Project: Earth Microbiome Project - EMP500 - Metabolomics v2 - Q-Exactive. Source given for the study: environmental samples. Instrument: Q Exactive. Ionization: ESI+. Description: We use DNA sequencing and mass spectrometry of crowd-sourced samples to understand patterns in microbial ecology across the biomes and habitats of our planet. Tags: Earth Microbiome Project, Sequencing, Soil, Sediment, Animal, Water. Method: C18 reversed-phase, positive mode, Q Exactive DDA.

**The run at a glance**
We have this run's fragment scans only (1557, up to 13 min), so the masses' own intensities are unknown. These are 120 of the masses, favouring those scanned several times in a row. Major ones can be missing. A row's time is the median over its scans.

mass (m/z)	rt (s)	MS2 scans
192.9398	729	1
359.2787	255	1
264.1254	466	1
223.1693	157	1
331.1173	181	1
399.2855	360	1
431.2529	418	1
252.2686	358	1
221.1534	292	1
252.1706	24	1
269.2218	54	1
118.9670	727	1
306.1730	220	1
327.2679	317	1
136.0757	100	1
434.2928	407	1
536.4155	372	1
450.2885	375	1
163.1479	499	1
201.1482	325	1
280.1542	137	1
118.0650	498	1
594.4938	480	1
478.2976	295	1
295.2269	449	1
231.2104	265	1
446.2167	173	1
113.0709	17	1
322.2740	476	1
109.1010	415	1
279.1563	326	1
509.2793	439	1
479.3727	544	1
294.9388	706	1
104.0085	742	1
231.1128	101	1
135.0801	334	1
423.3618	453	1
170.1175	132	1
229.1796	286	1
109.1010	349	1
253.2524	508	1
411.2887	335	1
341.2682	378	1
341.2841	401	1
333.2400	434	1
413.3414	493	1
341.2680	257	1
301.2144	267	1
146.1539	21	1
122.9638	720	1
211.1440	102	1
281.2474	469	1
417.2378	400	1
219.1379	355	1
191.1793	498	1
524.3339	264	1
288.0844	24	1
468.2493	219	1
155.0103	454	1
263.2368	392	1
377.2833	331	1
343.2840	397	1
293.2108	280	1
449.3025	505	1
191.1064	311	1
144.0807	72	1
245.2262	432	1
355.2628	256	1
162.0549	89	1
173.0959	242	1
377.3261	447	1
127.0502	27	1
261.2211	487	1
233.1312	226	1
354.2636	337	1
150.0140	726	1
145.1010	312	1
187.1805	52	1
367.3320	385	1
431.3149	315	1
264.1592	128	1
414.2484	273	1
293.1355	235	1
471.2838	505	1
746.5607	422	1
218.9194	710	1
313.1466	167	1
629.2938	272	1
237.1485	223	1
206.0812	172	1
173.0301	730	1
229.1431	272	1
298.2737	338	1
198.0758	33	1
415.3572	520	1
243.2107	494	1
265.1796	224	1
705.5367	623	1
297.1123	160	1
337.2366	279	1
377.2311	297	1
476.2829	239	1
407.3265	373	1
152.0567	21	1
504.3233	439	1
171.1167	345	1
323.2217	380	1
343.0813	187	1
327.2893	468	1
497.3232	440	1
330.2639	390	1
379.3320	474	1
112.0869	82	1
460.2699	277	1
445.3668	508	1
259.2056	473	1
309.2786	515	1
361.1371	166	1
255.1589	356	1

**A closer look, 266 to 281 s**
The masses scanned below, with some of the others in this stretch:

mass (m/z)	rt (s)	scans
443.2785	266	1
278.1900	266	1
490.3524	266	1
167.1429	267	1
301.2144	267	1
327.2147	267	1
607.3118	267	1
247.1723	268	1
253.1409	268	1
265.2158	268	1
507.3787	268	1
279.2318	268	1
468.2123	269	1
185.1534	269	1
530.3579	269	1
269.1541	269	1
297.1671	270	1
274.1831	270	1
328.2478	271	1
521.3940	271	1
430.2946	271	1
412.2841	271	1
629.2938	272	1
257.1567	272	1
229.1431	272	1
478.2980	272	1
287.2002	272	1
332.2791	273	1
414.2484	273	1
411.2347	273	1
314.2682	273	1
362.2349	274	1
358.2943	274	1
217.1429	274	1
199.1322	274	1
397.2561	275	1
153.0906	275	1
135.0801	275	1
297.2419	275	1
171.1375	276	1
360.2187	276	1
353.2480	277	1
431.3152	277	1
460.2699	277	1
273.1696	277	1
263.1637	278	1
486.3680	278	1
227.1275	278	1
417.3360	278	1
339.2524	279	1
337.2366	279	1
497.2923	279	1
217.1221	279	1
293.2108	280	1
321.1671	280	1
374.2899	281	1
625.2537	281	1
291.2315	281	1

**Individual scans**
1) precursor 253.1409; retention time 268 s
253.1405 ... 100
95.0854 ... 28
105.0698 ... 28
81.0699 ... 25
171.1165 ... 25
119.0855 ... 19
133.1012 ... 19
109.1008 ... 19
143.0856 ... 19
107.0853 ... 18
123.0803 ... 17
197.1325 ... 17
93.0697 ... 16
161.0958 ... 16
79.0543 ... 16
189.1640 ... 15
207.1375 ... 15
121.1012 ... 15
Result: Best ion formula, uncertain: C12H22NaO4+. This scan alone may not settle the call.
Ranked candidates for C12H22O4 [M+Na]+: Dodecanedioic acid, O=C(O)CCCCCCCCCCC(=O)O (18%) | none of these (82%)
Fragment ions: 79.0543: C6H7+ | 81.0699: C6H9+ | 93.0697: C7H9+ | 95.0854: C7H11+ | 105.0698: C8H9+ | 107.0853: C8H11+ | 109.1008: C8H13+ | 119.0855: C9H11+ | 123.0803: C8H11O+ | 133.1012: C10H13+ | 143.0856: C11H11+ | 161.0958: C11H13O+ | 253.1405: C12H22NaO4+ (precursor)

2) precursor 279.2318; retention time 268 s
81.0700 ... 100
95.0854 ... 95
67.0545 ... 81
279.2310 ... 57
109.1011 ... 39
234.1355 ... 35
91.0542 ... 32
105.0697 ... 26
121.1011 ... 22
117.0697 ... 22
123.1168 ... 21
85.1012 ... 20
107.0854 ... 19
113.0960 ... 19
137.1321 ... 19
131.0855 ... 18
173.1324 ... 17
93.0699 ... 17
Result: By mass alone: 137.1321 C10H17+, 123.1168 C9H15+, 113.0960 C7H13O+, 109.1011 C8H13+, 107.0854 C8H11+, 105.0697 C8H9+, 95.0854 C7H11+, 93.0699 C7H9+, 91.0542 C7H7+, 85.1012 C6H13+, 81.0700 C6H9+, 67.0545 C5H7+. Commonly read as 91.0542 (benzyl or tropylium), though other structures fit.

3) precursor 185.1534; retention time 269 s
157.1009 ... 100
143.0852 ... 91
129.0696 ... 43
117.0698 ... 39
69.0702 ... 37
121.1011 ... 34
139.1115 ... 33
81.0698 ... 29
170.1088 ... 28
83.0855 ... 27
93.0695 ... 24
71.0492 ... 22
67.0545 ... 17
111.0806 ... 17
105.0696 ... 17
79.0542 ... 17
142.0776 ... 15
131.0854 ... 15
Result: Likely formula C11H20O2 ([M+H]+, ion C11H21O2+).

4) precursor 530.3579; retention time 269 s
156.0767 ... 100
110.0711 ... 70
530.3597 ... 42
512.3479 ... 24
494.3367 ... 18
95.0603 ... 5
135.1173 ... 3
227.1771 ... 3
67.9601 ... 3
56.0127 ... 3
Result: Neutral formula C30H47N3O5 ([M+H]+); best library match His-CDCA, SMILES OC(=O)C(Cc1c[nH]cn1)NC(=O)CCC(C)C1CCC2C3C(O)CC4CC(O)CCC4(C)C3CCC12C. Could also be His-HDCA (CC(CCC(=O)NC(Cc1c[nH]cn1)C(=O)O)C1CCC2C3CC(O)C4CC(O)CCC4(C)C3CCC12C).
Fragment ions: 95.0603: C5H7N2+ | 110.0711: C5H8N3+ | 156.0767: C6H10N3O2+ | 494.3367: C30H44N3O3+ (2 H2O lost) | 512.3479: C30H46N3O4+ (H2O lost) | 530.3597: C30H48N3O5+ (precursor)

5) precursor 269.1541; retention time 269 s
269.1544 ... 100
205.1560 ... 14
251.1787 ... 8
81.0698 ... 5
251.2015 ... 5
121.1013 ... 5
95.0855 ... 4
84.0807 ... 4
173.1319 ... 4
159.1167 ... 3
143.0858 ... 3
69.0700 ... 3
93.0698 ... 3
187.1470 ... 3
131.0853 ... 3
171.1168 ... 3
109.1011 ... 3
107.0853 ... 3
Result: By mass alone: 173.1319 C13H17+, 171.1168 C13H15+, 159.1167 C12H15+, 143.0858 C11H11+, 131.0853 C10H11+, 109.1011 C8H13+, 107.0853 C8H11+, 95.0855 C7H11+, 93.0698 C7H9+, 84.0807 C5H10N+, 81.0698 C6H9+, 69.0700 C5H9+. Commonly read as 84.0807 (lysine or pipecolate immonium), though other structures fit.

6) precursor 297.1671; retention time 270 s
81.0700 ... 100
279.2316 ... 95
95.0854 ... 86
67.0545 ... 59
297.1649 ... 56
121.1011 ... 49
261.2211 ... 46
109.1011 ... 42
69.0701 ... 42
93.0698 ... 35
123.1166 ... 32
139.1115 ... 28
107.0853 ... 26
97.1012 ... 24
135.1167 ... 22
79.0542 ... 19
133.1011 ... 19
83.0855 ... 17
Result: By mass alone: 139.1115 C9H15O+, 135.1167 C10H15+, 133.1011 C10H13+, 123.1166 C9H15+, 109.1011 C8H13+, 107.0853 C8H11+, 97.1012 C7H13+, 95.0854 C7H11+, 93.0698 C7H9+, 83.0855 C6H11+, 81.0700 C6H9+, 79.0542 C6H7+, 69.0701 C5H9+, 67.0545 C5H7+.

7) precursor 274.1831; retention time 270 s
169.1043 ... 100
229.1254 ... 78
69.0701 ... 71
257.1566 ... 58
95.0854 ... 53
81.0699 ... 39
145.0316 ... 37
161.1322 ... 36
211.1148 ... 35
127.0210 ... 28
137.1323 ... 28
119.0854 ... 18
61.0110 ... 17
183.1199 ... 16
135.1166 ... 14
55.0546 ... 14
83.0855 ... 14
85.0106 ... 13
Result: The ion is C14H28NO2S+.
Fragment ions: 55.0546: C4H7+ | 61.0110: C2H5S+ | 69.0701: C5H9+ | 81.0699: C6H9+ | 83.0855: C6H11+ | 85.0106: C4H5S+ | 95.0854: C7H11+ | 119.0854: C9H11+ | 127.0210: C6H7OS+ | 135.1166: C10H15+ | 137.1323: C10H17+ | 145.0316: C6H9O2S+ | 161.1322: C12H17+ | 169.1043: C10H17S+ | 183.1199: C11H19S+ (C3H9NO2 lost) | 211.1148: C12H19OS+ | 229.1254: C12H21O2S+ (C2H7N lost) | 257.1566: C14H25O2S+ (NH3 lost)

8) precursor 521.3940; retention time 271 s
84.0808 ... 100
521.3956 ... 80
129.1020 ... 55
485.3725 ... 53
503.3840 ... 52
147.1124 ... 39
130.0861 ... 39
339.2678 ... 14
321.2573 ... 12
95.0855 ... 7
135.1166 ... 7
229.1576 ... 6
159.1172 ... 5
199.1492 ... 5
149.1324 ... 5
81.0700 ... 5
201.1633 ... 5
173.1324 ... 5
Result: Likely formula C30H52N2O5 ([M+H]+, ion C30H53N2O5+). Class: Steroids and steroid derivatives.
Fragment ions: 81.0700: C6H9+ | 84.0808: C5H10N+ | 95.0855: C7H11+ | 129.1020: C6H13N2O+ | 130.0861: C6H12NO2+ | 135.1166: C10H15+ | 147.1124: C6H15N2O2+ | 149.1324: C11H17+ | 159.1172: C12H15+ | 173.1324: C13H17+ | 201.1633: C15H21+ | 229.1576: C16H21O+ | 485.3725: C30H49N2O3+ (2 H2O lost) | 503.3840: C30H51N2O4+ (H2O lost) | 521.3956: C30H53N2O5+ (precursor)

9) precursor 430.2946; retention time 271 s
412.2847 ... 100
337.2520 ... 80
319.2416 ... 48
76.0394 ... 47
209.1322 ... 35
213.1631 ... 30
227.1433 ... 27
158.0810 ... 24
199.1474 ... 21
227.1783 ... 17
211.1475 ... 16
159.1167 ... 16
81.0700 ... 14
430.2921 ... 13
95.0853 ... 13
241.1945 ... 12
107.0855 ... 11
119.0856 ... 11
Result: Putatively glycocholic acid (C26H43NO6, [M+H-2H2O]+): CC(CCC(=O)NCC(=O)O)C1CCC2C3C(O)CC4CC(O)CCC4(C)C3CC(O)C12C. (Lipids and lipid-like molecules / Steroids and steroid derivatives).
Fragment ions: 76.0394: C2H6NO2+ | 81.0700: C6H9+ | 95.0853: C7H11+ | 107.0855: C8H11+ | 119.0856: C9H11+ | 158.0810: C7H12NO3+ from *C(C)CCC(=O)NCC(=O)O | 159.1167: C12H15+ | 199.1474: C15H19+ | 209.1322: C16H17+ | 211.1475: C16H19+ | 213.1631: C16H21+ | 227.1433: C16H19O+ | 227.1783: C17H23+ | 241.1945: C18H25+ | 319.2416: C24H31+ | 337.2520: C24H33O+ (C2H7NO3 lost) | 412.2847: C26H38NO3+ (H2O lost) | 430.2921: C26H40NO4+ (precursor)

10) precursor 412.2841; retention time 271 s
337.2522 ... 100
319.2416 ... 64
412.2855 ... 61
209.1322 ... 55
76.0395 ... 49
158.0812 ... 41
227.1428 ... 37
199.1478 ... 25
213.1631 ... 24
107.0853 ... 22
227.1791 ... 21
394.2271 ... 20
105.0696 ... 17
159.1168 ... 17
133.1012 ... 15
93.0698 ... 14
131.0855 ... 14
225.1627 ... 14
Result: Likely formula C26H41NO5 ([M+H-2H2O]+, ion C26H38NO3+). Class: Steroids and steroid derivatives.
Fragment ions: 76.0395: C2H6NO2+ | 93.0698: C7H9+ | 105.0696: C8H9+ | 107.0853: C8H11+ | 131.0855: C10H11+ | 133.1012: C10H13+ | 158.0812: C7H12NO3+ | 159.1168: C12H15+ | 199.1478: C15H19+ | 209.1322: C16H17+ | 213.1631: C16H21+ | 225.1627: C17H21+ | 227.1428: C16H19O+ | 227.1791: C17H23+ | 319.2416: C24H31+ (C2H7NO3 lost) | 337.2522: C24H33O+ (C2H5NO2 lost) | 412.2855: C26H38NO3+ (precursor)

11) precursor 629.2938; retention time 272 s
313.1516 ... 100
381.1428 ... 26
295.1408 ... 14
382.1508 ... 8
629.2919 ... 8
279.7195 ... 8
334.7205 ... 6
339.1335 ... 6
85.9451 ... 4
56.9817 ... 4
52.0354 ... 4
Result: Likely formula C33H42N4O7 ([M+Na]+, ion C33H42N4NaO7+). Class: Tetrapyrroles and derivatives.
Fragment ions: 313.1516: C16H22N2NaO3+ | 339.1335: C19H19N2O4+ | 381.1428: C19H22N2NaO5+ | 629.2919: C33H42N4NaO7+ (precursor)

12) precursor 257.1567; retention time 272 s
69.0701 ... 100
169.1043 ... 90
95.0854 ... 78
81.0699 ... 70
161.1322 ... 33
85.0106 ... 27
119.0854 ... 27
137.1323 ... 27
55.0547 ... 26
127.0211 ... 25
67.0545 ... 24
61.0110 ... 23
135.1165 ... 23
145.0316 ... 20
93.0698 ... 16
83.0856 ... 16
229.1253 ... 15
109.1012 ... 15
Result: Best ion formula, uncertain: C14H25O2S+.
Fragment ions: 55.0547: C4H7+ | 61.0110: C2H5S+ | 67.0545: C5H7+ | 69.0701: C5H9+ | 81.0699: C6H9+ | 83.0856: C6H11+ | 85.0106: C4H5S+ | 93.0698: C7H9+ | 95.0854: C7H11+ | 109.1012: C8H13+ | 119.0854: C9H11+ | 127.0211: C6H7OS+ | 135.1165: C10H15+ | 137.1323: C10H17+ | 145.0316: C6H9O2S+ | 161.1322: C12H17+ | 169.1043: C10H17S+ (C4H8O2 lost) | 229.1253: C12H21O2S+ (C2H4 lost)

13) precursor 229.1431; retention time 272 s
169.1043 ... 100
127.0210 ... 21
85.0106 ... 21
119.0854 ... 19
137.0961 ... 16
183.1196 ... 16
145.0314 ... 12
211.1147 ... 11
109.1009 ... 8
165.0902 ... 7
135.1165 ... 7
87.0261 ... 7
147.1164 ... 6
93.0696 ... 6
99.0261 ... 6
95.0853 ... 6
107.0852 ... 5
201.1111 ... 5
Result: The ion is C12H21O4+. This scan alone may not settle the call. Much of the strong signal is not assigned to this ion.

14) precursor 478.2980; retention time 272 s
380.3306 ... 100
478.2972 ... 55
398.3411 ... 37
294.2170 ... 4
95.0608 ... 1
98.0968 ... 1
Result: Best ion formula, uncertain: C27H44NO4S+.
Fragment ions: 380.3306: C27H42N+ (H2O4S lost) | 398.3411: C27H44NO+ (SO3 lost) | 478.2972: C27H44NO4S+ (precursor)

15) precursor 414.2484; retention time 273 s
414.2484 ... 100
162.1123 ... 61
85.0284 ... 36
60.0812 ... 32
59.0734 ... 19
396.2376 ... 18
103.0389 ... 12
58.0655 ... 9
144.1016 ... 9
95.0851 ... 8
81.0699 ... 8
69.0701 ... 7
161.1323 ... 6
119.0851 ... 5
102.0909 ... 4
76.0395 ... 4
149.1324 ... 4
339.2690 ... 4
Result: Likely formula C21H35NO7 ([M+H]+, ion C21H36NO7+).
Fragment ions: 58.0655: C3H8N+ | 60.0812: C3H10N+ | 69.0701: C5H9+ | 76.0395: C2H6NO2+ | 81.0699: C6H9+ | 85.0284: C4H5O2+ | 95.0851: C7H11+ | 102.0909: C5H12NO+ | 103.0389: C4H7O3+ | 119.0851: C9H11+ | 144.1016: C7H14NO2+ | 149.1324: C11H17+ | 161.1323: C12H17+ | 162.1123: C7H16NO3+ | 396.2376: C21H34NO6+ (H2O lost) | 414.2484: C21H36NO7+ (precursor)

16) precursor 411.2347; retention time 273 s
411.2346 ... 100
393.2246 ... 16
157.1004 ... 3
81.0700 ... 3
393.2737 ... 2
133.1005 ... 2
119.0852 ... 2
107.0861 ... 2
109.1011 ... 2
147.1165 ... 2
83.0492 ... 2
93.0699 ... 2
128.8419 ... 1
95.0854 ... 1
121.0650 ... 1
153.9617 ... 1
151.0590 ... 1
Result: Best ion formula, uncertain: C20H36NaO7+. Another ion of the same compound would help confirm this.
Fragment ions: 81.0700: C6H9+ | 83.0492: C5H7O+ | 93.0699: C7H9+ | 95.0854: C7H11+ | 107.0861: C8H11+ | 109.1011: C8H13+ | 119.0852: C9H11+ | 121.0650: C8H9O+ | 133.1005: C10H13+ | 147.1165: C11H15+ | 151.0590: C5H11O5+ | 157.1004: C12H13+ | 393.2246: C20H34NaO6+ (H2O lost) | 411.2346: C20H36NaO7+ (precursor)

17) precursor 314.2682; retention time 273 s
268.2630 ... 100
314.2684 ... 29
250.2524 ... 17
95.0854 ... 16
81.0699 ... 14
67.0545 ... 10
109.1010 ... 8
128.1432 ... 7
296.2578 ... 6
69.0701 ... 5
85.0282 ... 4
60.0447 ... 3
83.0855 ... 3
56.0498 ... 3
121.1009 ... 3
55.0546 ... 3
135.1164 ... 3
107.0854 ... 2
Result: Level 3: related to the [M+H-H2O]+ ion of Thr-C15:0, CCCCCCCCCCCCCCC(=O)NC(C(=O)O)C(C)O, with -C (-12.0000 Da). That gives C18H36NO3+. The formula is firmer than the structure.
Fragment ions: 55.0546: C4H7+ | 56.0498: C3H6N+ | 67.0545: C5H7+ | 69.0701: C5H9+ | 81.0699: C6H9+ | 83.0855: C6H11+ | 85.0282: C4H5O2+ | 95.0854: C7H11+ | 107.0854: C8H11+ | 109.1010: C8H13+ | 135.1164: C10H15+ | 250.2524: C17H32N+ (CH2O2 + H2O lost) | 268.2630: C17H34NO+ (CH2O2 lost) | 314.2684: C18H36NO3+ (precursor)

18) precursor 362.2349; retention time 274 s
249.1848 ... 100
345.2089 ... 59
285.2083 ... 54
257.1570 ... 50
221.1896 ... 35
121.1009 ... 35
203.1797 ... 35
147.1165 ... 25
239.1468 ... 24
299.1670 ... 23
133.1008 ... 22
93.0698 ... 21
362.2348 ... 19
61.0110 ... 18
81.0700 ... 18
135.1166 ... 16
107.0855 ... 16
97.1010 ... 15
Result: Best ion formula, uncertain: C18H36NO4S+.
Fragment ions: 61.0110: C2H5S+ | 81.0700: C6H9+ | 93.0698: C7H9+ | 97.1010: C7H13+ | 107.0855: C8H11+ | 133.1008: C10H13+ | 135.1166: C10H15+ | 147.1165: C11H15+ | 203.1797: C15H23+ | 221.1896: C15H25O+ | 249.1848: C16H25O2+ | 257.1570: C14H25O2S+ | 299.1670: C16H27O3S+ | 345.2089: C18H33O4S+ (NH3 lost) | 362.2348: C18H36NO4S+ (precursor)

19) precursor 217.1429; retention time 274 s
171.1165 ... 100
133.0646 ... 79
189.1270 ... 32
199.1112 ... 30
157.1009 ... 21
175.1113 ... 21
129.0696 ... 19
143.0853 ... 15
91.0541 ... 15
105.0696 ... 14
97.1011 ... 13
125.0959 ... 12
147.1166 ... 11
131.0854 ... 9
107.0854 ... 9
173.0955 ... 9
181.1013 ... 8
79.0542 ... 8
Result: Likely formula C11H20O4 ([M+H]+, ion C11H21O4+).

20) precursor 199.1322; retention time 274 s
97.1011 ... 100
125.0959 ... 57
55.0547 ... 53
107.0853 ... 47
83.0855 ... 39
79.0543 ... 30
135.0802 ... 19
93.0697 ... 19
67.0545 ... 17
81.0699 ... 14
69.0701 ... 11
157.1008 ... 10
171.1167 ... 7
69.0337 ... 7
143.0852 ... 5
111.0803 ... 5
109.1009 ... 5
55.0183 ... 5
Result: Comes out with scan 19, and the two masses fit one molecule, C11H20O4, as [M+H]+ there and [M+H-H2O]+ here. The ion is then C11H19O3+.
Fragment ions: 55.0183: C3H3O+ | 55.0547: C4H7+ | 67.0545: C5H7+ | 69.0337: C4H5O+ | 69.0701: C5H9+ | 79.0543: C6H7+ | 81.0699: C6H9+ | 83.0855: C6H11+ | 93.0697: C7H9+ | 97.1011: C7H13+ | 107.0853: C8H11+ (C3H8O3 lost) | 109.1009: C8H13+ (C3H6O3 lost) | 111.0803: C7H11O+ (C4H8O2 lost) | 125.0959: C8H13O+ (C3H6O2 lost) | 135.0802: C9H11O+

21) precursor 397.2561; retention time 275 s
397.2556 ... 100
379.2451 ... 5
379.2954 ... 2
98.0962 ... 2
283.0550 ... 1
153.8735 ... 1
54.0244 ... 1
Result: Neutral losses: H2O to 379.2451. By mass alone: 98.0962 C6H12N+.

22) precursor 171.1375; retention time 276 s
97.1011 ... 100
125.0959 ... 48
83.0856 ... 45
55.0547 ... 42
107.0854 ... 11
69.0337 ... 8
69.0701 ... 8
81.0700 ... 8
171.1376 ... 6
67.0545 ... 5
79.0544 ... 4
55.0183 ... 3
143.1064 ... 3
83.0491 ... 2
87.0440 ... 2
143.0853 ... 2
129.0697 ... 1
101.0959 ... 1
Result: Tentatively the lipid FA 8:1 ethyl ester (C10H18O2, [M+H]+).
Fragment ions: 55.0547: C4H7+ | 67.0545: C5H7+ | 69.0337: C4H5O+ | 69.0701: C5H9+ | 79.0544: C6H7+ | 81.0700: C6H9+ (C4H10O2 lost) | 83.0856: C6H11+ (C4H8O2 lost) | 97.1011: C7H13+ (C3H6O2 lost) | 107.0854: C8H11+ | 125.0959: C8H13O+ (C2H6O lost) | 171.1376: C10H19O2+ (precursor)

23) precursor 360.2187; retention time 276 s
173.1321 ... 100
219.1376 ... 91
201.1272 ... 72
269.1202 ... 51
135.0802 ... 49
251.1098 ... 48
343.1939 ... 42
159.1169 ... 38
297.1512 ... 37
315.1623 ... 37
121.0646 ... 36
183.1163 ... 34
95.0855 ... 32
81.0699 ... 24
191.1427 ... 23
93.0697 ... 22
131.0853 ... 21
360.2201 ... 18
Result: By mass alone: 173.1321 C13H17+, 159.1169 C12H15+, 135.0802 C9H11O+, 131.0853 C10H11+, 121.0646 C8H9O+, 95.0855 C7H11+, 93.0697 C7H9+, 81.0699 C6H9+.

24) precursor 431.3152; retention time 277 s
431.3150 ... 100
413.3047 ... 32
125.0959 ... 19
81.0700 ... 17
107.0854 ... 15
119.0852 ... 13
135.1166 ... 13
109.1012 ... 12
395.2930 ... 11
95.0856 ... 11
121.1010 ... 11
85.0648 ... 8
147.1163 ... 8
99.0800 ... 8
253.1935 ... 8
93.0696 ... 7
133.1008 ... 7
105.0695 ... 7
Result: Level 3: related to the [M+H-H2O]+ ion of Deoxycholic acid, CC(CCC(=O)O)C1CCC2C3CCC4CC(O)CCC4(C)C3CC(O)C12C, with +C3H4O (+56.0262 Da). That gives C27H43O4+. The link is tentative.
Fragment ions: 81.0700: C6H9+ | 85.0648: C5H9O+ | 93.0696: C7H9+ | 95.0856: C7H11+ | 105.0695: C8H9+ | 107.0854: C8H11+ | 109.1012: C8H13+ | 119.0852: C9H11+ | 125.0959: C8H13O+ | 133.1008: C10H13+ | 135.1166: C10H15+ | 147.1163: C11H15+ | 395.2930: C27H39O2+ (2 H2O lost) | 413.3047: C27H41O3+ (H2O lost) | 431.3150: C27H43O4+ (precursor)

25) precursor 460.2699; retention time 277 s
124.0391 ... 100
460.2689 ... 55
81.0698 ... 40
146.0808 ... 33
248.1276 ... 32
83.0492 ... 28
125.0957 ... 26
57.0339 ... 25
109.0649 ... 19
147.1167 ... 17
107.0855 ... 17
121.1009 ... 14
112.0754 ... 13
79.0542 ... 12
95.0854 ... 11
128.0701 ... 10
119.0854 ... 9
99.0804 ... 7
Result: Tentative formulas, best first: C26H38NO6+, score 0.59. Assuming C26H38NO6+: fragments: 248.1276 C14H18NO3+, 147.1167 C11H15+, 146.0808 C6H12NO3+, 128.0701 C6H10NO2+, 125.0957 C8H13O+, 124.0391 C6H6NO2+, 119.0854 C9H11+, 112.0754 C6H10NO+, 109.0649 C7H9O+, 107.0855 C8H11+, 99.0804 C6H11O+, 95.0854 C7H11+, 83.0492 C5H7O+, 81.0698 C6H9+, 79.0542 C6H7+, 57.0339 C3H5O+.

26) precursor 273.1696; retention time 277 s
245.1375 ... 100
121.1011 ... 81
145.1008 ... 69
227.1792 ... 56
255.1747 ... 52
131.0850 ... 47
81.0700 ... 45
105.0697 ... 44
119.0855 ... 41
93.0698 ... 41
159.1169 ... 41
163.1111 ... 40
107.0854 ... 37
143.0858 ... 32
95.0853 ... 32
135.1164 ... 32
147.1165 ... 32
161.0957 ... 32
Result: Likely formula C14H24O5 ([M+H]+, ion C14H25O5+).
Fragment ions: 81.0700: C6H9+ | 93.0698: C7H9+ | 95.0853: C7H11+ | 105.0697: C8H9+ | 107.0854: C8H11+ | 119.0855: C9H11+ | 131.0850: C10H11+ | 135.1164: C10H15+ | 143.0858: C11H11+ | 145.1008: C11H13+ | 147.1165: C11H15+ | 159.1169: C12H15+ | 161.0957: C11H13O+ | 163.1111: C11H15O+ | 245.1375: C12H21O5+ (C2H4 lost)

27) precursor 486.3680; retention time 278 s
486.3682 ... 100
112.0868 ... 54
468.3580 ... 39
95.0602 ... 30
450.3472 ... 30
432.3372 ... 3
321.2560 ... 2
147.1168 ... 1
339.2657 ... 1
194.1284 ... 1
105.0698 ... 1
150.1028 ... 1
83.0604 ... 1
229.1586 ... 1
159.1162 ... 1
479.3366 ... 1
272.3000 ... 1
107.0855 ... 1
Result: Likely formula C29H47N3O3 ([M+H]+, ion C29H48N3O3+). Class: Steroids and steroid derivatives.
Ranked candidates for C29H47N3O3 [M+H]+: CC(CCC(=O)NCCc1cnc[nH]1)C1CCC2C3CC(O)C4CC(O)CCC4(C)C3CCC12C (in silico) (10%) | none of these (90%)
Fragment ions: 95.0602: C5H7N2+ | 112.0868: C5H10N3+ | 432.3372: C29H42N3+ (3 H2O lost) | 450.3472: C29H44N3O+ (2 H2O lost) | 468.3580: C29H46N3O2+ (H2O lost) | 486.3682: C29H48N3O3+ (precursor)

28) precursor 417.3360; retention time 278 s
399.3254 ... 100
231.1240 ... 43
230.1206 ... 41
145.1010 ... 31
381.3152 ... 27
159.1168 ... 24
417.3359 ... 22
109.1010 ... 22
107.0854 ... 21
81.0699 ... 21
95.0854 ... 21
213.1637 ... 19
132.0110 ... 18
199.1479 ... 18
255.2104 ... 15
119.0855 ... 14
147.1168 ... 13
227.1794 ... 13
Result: Likely formula C27H48O5 ([M+H-2H2O]+, ion C27H45O3+). Class: Steroids and steroid derivatives.
Ranked candidates for C27H48O5 [M+H-2H2O]+: CC(CO)CC(O)CC(C)C1CCC2C3C(O)CC4CC(O)CCC4(C)C3CC(O)C12C (6%) | Latimerol, CC(CCCC(CO)CO)C1CCC2C3C(O)CC4CC(O)CCC4(C)C3CC(O)C12C (5%) | 5beta-Bufol, CC(CCCC(C)(O)CO)C1CCC2C3C(O)CC4CC(O)CCC4(C)C3CC(O)C12C (4%) | none of these (85%)
Fragment ions: 81.0699: C6H9+ | 95.0854: C7H11+ | 107.0854: C8H11+ | 109.1010: C8H13+ | 119.0855: C9H11+ | 145.1010: C11H13+ | 147.1168: C11H15+ | 159.1168: C12H15+ | 199.1479: C15H19+ | 213.1637: C16H21+ | 227.1794: C17H23+ | 255.2104: C19H27+ | 381.3152: C27H41O+ (2 H2O lost) | 399.3254: C27H43O2+ (H2O lost) | 417.3359: C27H45O3+ (precursor)

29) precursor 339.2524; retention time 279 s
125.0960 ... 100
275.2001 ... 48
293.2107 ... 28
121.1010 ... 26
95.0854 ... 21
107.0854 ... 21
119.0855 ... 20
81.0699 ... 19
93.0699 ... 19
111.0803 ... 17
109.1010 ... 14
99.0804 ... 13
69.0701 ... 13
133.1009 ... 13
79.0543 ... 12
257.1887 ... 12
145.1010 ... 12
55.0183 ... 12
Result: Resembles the [M+H-H2O]+ spectrum of FA 18:2;O3 (m/z 311.2217); the precursor differs by +C2H4. Ion formula C20H35O4+. The link is tentative.
Fragment ions: 69.0701: C5H9+ | 79.0543: C6H7+ | 81.0699: C6H9+ | 93.0699: C7H9+ | 95.0854: C7H11+ | 107.0854: C8H11+ | 109.1010: C8H13+ | 111.0803: C7H11O+ | 119.0855: C9H11+ | 125.0960: C8H13O+ | 133.1009: C10H13+ | 145.1010: C11H13+ | 275.2001: C18H27O2+ | 293.2107: C18H29O3+ (C2H6O lost)

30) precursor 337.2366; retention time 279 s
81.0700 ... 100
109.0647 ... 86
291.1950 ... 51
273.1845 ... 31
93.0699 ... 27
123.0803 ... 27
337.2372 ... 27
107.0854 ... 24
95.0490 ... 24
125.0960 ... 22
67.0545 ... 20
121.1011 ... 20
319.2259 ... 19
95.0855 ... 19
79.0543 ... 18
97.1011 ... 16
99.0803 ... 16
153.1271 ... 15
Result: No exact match. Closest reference: FA 18:3;O2 ([M+H-H2O]+ 293.2111), shifted by +44.0262 (+C2H4O). That gives C20H33O4+. The scaffold is a hypothesis.
Fragment ions: 67.0545: C5H7+ | 79.0543: C6H7+ | 81.0700: C6H9+ | 93.0699: C7H9+ | 95.0490: C6H7O+ | 95.0855: C7H11+ | 97.1011: C7H13+ | 99.0803: C6H11O+ | 107.0854: C8H11+ | 109.0647: C7H9O+ | 123.0803: C8H11O+ | 125.0960: C8H13O+ | 153.1271: C10H17O+ | 319.2259: C20H31O3+ (H2O lost) | 337.2372: C20H33O4+ (precursor)

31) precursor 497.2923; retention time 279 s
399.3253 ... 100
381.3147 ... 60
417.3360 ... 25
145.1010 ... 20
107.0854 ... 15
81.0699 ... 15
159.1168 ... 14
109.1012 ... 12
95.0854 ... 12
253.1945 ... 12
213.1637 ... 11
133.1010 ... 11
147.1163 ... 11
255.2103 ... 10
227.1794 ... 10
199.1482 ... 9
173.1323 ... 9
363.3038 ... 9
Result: The ion is C27H45O6S+. Class: Steroids and steroid derivatives.
Fragment ions: 81.0699: C6H9+ | 95.0854: C7H11+ | 107.0854: C8H11+ | 109.1012: C8H13+ | 133.1010: C10H13+ | 145.1010: C11H13+ | 147.1163: C11H15+ | 159.1168: C12H15+ | 173.1323: C13H17+ | 199.1482: C15H19+ | 213.1637: C16H21+ | 227.1794: C17H23+ | 253.1945: C19H25+ | 255.2103: C19H27+ | 399.3253: C27H43O2+ (H2O4S lost) | 417.3360: C27H45O3+ (SO3 lost)

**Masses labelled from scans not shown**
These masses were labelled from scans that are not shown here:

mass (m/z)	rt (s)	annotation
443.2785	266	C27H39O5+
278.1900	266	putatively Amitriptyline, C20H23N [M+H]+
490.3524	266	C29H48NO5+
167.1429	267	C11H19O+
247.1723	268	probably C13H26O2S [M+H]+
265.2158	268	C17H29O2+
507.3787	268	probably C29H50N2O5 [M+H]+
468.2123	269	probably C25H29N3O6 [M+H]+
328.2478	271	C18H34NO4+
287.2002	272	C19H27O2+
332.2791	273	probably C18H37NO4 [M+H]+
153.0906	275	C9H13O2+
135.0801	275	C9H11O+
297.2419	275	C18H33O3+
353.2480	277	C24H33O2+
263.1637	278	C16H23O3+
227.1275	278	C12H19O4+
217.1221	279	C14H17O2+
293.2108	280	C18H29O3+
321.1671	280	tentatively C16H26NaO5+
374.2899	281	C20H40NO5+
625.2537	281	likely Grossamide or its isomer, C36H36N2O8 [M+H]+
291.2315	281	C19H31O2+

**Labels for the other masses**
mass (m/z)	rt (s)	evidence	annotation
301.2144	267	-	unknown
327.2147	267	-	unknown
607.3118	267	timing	probably [M+H]+ of the molecule that gives 629.2938 (C33H42N4O7)
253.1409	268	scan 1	tentatively C12H22NaO4+
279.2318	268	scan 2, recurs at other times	unknown (perhaps background, or a peak's tail)
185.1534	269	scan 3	probably C11H20O2 [M+H]+
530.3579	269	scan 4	putatively His-CDCA or an isomer, C30H47N3O5 [M+H]+
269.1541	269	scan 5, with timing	probably [M+Na]+ of the molecule that gives 247.1723 (C13H26O2S)
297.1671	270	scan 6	unknown
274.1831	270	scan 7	C14H28NO2S+
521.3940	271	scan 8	probably C30H52N2O5 [M+H]+
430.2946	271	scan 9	putatively glycocholic acid, C26H43NO6 [M+H-2H2O]+
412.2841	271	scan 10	probably C26H41NO5 [M+H-2H2O]+
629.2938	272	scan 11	probably C33H42N4O7 [M+Na]+
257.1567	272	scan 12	tentatively C14H25O2S+
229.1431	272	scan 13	probably C12H21O4+ (the spectrum may be mixed)
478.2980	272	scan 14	tentatively C27H44NO4S+
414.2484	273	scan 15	probably C21H35NO7 [M+H]+
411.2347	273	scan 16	tentatively C20H36NaO7+
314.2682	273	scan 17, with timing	probably [M+H-H2O]+ of the molecule that gives 332.2791 (C18H37NO4)
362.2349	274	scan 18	tentatively C18H36NO4S+
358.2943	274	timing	probably [2M+NH4]+ of the molecule that gives 171.1375 (tentatively FA 8:1 ethyl ester)
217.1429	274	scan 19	probably C11H20O4 [M+H]+
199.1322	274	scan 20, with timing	probably [M+H-H2O]+ of the molecule that gives 217.1429 (C11H20O4)
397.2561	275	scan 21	unknown
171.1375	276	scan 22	tentatively FA 8:1 ethyl ester, C10H18O2 [M+H]+
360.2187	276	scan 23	unknown
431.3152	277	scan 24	C27H43O4+
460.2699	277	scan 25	unknown
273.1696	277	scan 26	probably C14H24O5 [M+H]+
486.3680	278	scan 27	probably C29H47N3O3 [M+H]+
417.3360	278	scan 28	probably C27H48O5 [M+H-2H2O]+
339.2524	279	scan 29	C20H35O4+
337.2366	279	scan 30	C20H33O4+
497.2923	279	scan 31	C27H45O6S+

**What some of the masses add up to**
- At 268 s, 2 masses probably come from one molecule, C13H26O2S: 247.1723 [M+H]+ and 269.1541 [M+Na]+.
- At 272 s, 2 masses probably come from one molecule, C33H42N4O7: 629.2938 [M+Na]+ and 607.3118 [M+H]+.
- At 273 s, 2 masses probably come from one molecule, C18H37NO4: 332.2791 [M+H]+ and 314.2682 [M+H-H2O]+.
- At 274 s, 2 masses probably come from one molecule, C11H20O4: 217.1429 [M+H]+ and 199.1322 [M+H-H2O]+.
- At 276 s, 2 masses probably come from one molecule, tentatively FA 8:1 ethyl ester (C10H18O2): 171.1375 [M+H]+ and 358.2943 [2M+NH4]+.